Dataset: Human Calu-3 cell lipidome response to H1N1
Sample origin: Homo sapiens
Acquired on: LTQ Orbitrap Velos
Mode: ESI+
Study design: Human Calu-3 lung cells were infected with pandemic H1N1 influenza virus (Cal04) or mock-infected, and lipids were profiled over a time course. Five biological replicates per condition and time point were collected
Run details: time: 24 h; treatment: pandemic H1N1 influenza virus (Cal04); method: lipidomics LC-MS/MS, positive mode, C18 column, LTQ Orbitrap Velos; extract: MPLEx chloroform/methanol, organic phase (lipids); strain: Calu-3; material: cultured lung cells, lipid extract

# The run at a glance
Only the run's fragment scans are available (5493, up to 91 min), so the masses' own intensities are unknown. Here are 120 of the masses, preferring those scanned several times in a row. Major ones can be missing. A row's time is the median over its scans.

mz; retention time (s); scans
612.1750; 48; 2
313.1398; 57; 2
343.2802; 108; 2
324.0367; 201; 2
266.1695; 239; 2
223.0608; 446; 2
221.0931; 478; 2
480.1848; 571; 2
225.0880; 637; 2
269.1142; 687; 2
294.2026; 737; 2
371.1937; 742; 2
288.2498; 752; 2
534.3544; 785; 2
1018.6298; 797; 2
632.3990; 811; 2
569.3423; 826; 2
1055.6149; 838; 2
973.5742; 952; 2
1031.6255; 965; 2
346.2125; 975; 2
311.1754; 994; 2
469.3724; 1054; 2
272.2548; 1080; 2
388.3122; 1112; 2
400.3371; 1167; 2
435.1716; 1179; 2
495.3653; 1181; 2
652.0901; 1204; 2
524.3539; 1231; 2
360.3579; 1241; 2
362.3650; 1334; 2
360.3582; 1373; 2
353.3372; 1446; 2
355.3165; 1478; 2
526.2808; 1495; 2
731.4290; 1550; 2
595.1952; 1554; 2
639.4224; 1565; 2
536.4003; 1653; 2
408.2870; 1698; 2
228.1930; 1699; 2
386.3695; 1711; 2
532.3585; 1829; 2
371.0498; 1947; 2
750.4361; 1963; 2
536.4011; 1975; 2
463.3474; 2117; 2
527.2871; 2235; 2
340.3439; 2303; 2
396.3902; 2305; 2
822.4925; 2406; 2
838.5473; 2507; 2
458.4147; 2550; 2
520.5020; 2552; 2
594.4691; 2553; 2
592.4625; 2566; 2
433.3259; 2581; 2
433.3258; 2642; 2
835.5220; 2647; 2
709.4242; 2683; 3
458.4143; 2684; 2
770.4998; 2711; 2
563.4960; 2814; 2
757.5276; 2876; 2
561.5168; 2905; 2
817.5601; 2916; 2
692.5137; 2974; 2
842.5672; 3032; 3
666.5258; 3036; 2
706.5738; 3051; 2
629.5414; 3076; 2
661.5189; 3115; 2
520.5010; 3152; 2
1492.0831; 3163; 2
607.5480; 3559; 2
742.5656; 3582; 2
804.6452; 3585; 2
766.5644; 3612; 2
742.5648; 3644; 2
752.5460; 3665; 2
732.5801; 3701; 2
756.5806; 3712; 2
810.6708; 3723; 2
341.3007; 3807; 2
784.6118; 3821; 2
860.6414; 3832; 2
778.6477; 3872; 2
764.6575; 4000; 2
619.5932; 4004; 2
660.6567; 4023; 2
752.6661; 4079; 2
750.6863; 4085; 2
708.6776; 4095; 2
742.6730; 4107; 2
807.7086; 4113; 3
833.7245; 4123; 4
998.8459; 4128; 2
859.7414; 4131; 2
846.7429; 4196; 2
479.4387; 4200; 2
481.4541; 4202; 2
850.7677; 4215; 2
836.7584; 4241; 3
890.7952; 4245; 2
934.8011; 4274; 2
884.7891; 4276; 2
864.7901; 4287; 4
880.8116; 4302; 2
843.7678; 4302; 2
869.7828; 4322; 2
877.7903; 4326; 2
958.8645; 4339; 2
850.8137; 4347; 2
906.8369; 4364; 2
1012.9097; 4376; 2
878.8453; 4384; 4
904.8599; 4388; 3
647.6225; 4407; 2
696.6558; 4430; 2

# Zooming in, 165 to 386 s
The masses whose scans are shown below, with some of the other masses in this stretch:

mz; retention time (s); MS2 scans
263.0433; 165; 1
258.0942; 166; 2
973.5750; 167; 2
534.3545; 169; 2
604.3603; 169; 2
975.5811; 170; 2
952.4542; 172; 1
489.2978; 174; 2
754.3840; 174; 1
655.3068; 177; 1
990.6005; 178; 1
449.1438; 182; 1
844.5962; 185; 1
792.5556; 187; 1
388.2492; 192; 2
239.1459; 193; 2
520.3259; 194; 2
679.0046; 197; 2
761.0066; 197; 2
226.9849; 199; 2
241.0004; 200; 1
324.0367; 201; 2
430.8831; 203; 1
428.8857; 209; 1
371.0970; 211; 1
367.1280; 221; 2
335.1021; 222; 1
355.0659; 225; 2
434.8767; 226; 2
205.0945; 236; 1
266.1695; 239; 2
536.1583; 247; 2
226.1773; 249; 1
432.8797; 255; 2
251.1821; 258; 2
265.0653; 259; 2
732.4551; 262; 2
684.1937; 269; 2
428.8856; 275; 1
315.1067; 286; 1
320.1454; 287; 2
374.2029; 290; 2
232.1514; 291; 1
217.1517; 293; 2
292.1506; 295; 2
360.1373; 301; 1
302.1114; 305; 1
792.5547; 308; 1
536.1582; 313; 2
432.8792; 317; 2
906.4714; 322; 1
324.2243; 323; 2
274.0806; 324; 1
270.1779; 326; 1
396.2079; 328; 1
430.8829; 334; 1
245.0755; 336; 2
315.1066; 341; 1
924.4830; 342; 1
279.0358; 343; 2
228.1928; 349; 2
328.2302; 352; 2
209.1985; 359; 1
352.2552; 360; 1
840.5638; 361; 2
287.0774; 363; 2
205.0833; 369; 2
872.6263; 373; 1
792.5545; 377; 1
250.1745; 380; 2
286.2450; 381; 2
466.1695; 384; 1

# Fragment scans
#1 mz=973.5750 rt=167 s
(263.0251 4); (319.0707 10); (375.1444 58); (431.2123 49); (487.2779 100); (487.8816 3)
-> Ion formula probably C54H82N2NaO12+. This scan alone may not settle the call. Confidence 0.69.
Annotated peaks:
  375.1444 = C20H23O7+

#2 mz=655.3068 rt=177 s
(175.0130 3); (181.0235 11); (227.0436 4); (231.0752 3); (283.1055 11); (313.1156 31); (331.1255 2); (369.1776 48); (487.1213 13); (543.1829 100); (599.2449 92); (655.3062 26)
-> Losses from the precursor: C4H8 to 599.2449. Formula candidates: C31H47N2O13+, score 0.11. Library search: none.

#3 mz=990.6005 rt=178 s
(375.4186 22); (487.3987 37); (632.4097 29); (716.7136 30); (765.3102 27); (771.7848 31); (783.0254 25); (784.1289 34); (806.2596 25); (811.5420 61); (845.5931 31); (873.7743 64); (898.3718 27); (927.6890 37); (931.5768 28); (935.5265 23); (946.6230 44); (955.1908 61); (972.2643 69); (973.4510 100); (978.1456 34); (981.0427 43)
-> Ion formula probably C54H85N3NaO12+. This ion alone may not settle the call. Much of the strong signal is not assigned to this ion.

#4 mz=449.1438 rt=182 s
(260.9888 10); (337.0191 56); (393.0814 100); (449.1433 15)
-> Losses from the precursor: C4H8 to 393.0814. Formula candidates: C22H25O10+, score 0.85. Assuming C22H25O10+: assigned ions: 393.0814 C18H17O10+, 337.0191 C14H9O10+, 260.9888 C8H5O10+. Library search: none.

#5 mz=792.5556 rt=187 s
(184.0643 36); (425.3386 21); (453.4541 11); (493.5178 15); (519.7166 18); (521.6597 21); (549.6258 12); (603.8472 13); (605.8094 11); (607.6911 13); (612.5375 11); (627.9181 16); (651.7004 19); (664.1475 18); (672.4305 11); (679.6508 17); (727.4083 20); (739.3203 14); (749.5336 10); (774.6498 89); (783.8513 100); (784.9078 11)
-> Ion formula probably C45H79NO8P+. This scan alone may not settle the call. Much of the strong signal is not assigned to this ion.

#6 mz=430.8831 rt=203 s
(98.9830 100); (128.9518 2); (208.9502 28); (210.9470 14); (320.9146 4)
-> Reads as inorganic or metal-containing ion. Confidence 0.80.

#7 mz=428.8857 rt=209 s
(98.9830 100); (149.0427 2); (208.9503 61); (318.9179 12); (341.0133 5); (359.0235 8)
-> Reads as inorganic or metal-containing ion. Confidence 0.80.

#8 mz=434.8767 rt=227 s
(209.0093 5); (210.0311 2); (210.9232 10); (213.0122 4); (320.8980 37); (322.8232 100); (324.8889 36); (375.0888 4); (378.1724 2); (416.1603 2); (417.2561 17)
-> Reads as inorganic or metal-containing ion. This scan alone may not settle the call. Confidence 0.78.

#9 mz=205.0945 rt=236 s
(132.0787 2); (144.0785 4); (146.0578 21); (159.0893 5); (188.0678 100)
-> Losses from the precursor: NH3 to 188.0678. Formula candidates: C9H12F3N2+, score 0.51; C9H14N2NaO2+, score 0.36. The first would be C9H11F3N2 as [M+H]+. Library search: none.

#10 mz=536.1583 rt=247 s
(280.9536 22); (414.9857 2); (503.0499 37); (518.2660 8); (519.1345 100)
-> Reads as siloxane background ion. This scan alone may not settle the call. Confidence 0.93.

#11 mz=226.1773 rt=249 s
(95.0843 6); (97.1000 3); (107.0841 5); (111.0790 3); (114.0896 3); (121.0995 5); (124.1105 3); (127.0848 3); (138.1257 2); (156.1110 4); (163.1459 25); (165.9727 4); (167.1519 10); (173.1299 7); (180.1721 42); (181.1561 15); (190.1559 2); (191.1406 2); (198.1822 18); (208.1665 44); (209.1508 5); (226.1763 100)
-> Losses from the precursor: H2O to 208.1665, CO to 198.1822, CH3NO to 181.1561, CH2O2 to 180.1721. No formula scored well. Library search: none.

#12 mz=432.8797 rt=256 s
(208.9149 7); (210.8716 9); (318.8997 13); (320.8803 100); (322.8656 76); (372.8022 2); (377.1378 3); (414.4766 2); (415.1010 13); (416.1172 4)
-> Reads as inorganic or metal-containing ion. Confidence 0.80.

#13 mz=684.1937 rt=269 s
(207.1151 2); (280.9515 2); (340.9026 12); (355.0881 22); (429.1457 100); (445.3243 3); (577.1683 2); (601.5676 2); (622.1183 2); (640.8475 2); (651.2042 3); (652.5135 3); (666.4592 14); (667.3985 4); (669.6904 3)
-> Reads as siloxane background ion. This scan alone may not settle the call. Confidence 0.93.

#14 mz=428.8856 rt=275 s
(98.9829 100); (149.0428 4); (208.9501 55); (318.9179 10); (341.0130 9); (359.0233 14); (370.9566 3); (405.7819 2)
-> Reads as inorganic or metal-containing ion. Confidence 0.80.

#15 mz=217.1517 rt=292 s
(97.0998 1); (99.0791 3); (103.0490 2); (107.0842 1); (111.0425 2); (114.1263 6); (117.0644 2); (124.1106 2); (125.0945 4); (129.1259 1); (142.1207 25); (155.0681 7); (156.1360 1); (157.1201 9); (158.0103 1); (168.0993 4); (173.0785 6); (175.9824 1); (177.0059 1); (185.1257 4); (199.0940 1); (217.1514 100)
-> Losses from the precursor: CH4O to 185.1257, C2H5NO2 to 142.1207. No formula scored well. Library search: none.

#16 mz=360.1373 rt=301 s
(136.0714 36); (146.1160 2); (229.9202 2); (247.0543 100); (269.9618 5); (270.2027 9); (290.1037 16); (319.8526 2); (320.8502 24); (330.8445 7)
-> Formula candidates: C18H22N3O3S+, score 0.11. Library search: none.

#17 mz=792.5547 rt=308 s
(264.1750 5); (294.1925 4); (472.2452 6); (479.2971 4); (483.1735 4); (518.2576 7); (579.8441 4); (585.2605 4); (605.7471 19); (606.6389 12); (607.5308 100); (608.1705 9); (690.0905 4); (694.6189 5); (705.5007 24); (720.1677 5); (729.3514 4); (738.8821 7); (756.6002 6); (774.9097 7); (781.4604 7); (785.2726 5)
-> Ion formula probably C45H79NO8P+. Confidence 0.58.
Annotated peaks:
  264.1750 = C19H22N+
  472.2452 = C23H39NO7P+
  607.5308 = C38H71O5+

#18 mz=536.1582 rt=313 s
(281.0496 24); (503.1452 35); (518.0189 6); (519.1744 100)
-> Reads as siloxane background ion. This scan alone may not settle the call. Confidence 0.93.

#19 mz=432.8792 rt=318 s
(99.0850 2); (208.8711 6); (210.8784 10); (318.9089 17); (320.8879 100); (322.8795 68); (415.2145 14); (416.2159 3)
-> Reads as inorganic or metal-containing ion. This scan alone may not settle the call. Confidence 0.76.

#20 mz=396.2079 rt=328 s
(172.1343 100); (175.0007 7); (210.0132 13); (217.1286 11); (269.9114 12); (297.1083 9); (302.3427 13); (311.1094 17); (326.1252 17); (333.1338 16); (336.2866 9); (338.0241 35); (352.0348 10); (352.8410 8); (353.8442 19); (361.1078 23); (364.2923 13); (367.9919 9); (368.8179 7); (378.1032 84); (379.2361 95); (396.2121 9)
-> Ion formula probably C23H27FN3O2+. This scan alone may not settle the call. Much of the strong signal is not assigned to this ion.

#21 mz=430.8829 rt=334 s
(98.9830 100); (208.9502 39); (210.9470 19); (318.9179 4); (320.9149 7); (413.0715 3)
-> Reads as inorganic or metal-containing ion. Confidence 0.80.

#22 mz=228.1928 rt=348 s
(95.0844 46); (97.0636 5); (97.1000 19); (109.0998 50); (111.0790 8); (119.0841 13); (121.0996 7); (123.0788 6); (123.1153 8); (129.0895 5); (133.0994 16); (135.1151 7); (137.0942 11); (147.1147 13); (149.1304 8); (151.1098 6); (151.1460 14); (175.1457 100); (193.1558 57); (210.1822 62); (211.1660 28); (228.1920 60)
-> Losses from the precursor: NH3 to 211.1660, H2O to 210.1822, H2O + NH3 to 193.1558. No formula scored well. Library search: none.

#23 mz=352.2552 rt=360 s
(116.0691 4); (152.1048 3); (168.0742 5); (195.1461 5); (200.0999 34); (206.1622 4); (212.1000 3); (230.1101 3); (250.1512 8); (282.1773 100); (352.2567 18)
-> No formula scored well. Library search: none.

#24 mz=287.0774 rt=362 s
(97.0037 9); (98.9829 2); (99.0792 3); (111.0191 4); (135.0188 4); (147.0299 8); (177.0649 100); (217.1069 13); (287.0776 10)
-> Formula candidates: C13H11N4O4+, score 0.75. The first would be C13H10N4O4 as [M+H]+. Assuming C13H11N4O4+: fragment formulas: 177.0649 C9H9N2O2+, 97.0037 C3HN2O2+. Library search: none.

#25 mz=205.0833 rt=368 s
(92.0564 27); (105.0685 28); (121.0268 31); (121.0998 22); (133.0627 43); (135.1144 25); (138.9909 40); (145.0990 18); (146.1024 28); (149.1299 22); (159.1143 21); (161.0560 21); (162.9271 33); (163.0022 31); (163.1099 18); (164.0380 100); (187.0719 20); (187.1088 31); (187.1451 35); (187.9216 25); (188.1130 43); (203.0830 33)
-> Ion formula probably C10H14NaO3+. The call may need more than this one scan.

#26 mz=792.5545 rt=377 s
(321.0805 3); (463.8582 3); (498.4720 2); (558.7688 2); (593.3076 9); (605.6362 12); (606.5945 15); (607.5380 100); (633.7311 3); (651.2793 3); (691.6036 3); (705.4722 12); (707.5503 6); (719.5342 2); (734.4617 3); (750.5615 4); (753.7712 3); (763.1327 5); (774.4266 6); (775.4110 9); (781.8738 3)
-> Tentatively the lipid PA 42:7 (C45H75O8P, [M+NH4]+). Confidence 0.58.
Annotated peaks:
  705.4722 = C40H68NO7P+•

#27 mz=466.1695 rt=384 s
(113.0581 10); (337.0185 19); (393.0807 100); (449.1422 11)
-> Losses from the precursor: NH3 to 449.1422. No formula scored well. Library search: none.

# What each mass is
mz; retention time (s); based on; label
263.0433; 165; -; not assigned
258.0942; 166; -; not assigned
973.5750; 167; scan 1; tentatively C54H82N2NaO12+
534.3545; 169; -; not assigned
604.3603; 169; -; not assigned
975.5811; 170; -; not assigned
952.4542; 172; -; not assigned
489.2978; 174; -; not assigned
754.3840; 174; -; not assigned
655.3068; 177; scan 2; not assigned
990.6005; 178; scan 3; tentatively C54H85N3NaO12+ (the spectrum may be mixed)
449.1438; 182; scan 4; not assigned
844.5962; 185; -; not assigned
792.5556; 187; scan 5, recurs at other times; tentatively C45H79NO8P+ (the spectrum may be mixed) (perhaps background, or a peak's tail)
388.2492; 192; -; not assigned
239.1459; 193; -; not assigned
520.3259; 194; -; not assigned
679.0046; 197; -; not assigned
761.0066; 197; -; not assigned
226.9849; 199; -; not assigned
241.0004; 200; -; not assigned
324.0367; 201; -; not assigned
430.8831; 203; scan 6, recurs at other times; probably an inorganic or metal-containing ion (perhaps background, or a peak's tail)
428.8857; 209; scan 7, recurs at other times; probably an inorganic or metal-containing ion (perhaps background, or a peak's tail)
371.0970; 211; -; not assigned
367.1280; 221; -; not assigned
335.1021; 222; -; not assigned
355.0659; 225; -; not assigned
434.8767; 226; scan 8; probably an inorganic or metal-containing ion
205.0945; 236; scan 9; not assigned
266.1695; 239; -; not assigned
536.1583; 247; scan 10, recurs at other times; probably a siloxane background ion (perhaps background, or a peak's tail)
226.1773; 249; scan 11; not assigned
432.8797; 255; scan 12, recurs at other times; probably an inorganic or metal-containing ion (perhaps background, or a peak's tail)
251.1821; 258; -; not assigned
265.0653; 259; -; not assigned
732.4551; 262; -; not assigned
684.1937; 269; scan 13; probably a siloxane background ion
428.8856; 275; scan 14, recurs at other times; probably an inorganic or metal-containing ion (perhaps background, or a peak's tail)
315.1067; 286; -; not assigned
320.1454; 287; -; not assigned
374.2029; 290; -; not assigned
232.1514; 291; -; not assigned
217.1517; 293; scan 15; not assigned
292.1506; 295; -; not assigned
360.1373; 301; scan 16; not assigned
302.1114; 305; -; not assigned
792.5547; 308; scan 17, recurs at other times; tentatively C45H79NO8P+ (perhaps background, or a peak's tail)
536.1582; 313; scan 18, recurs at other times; probably a siloxane background ion (perhaps background, or a peak's tail)
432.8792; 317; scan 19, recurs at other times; probably an inorganic or metal-containing ion (perhaps background, or a peak's tail)
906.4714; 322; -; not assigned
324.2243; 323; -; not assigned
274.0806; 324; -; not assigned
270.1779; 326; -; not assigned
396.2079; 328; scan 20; tentatively C23H27FN3O2+ (the spectrum may be mixed)
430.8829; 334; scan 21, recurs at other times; probably an inorganic or metal-containing ion (perhaps background, or a peak's tail)
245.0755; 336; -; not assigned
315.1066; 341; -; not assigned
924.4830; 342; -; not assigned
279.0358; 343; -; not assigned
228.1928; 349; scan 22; not assigned
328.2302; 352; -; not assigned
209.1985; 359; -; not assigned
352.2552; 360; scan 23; not assigned
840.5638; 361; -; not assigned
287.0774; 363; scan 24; not assigned
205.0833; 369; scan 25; tentatively C10H14NaO3+
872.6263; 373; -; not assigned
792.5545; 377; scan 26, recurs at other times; tentatively PA 42:7, C45H75O8P [M+NH4]+ (perhaps background, or a peak's tail)
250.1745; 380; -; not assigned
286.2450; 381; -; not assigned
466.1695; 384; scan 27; not assigned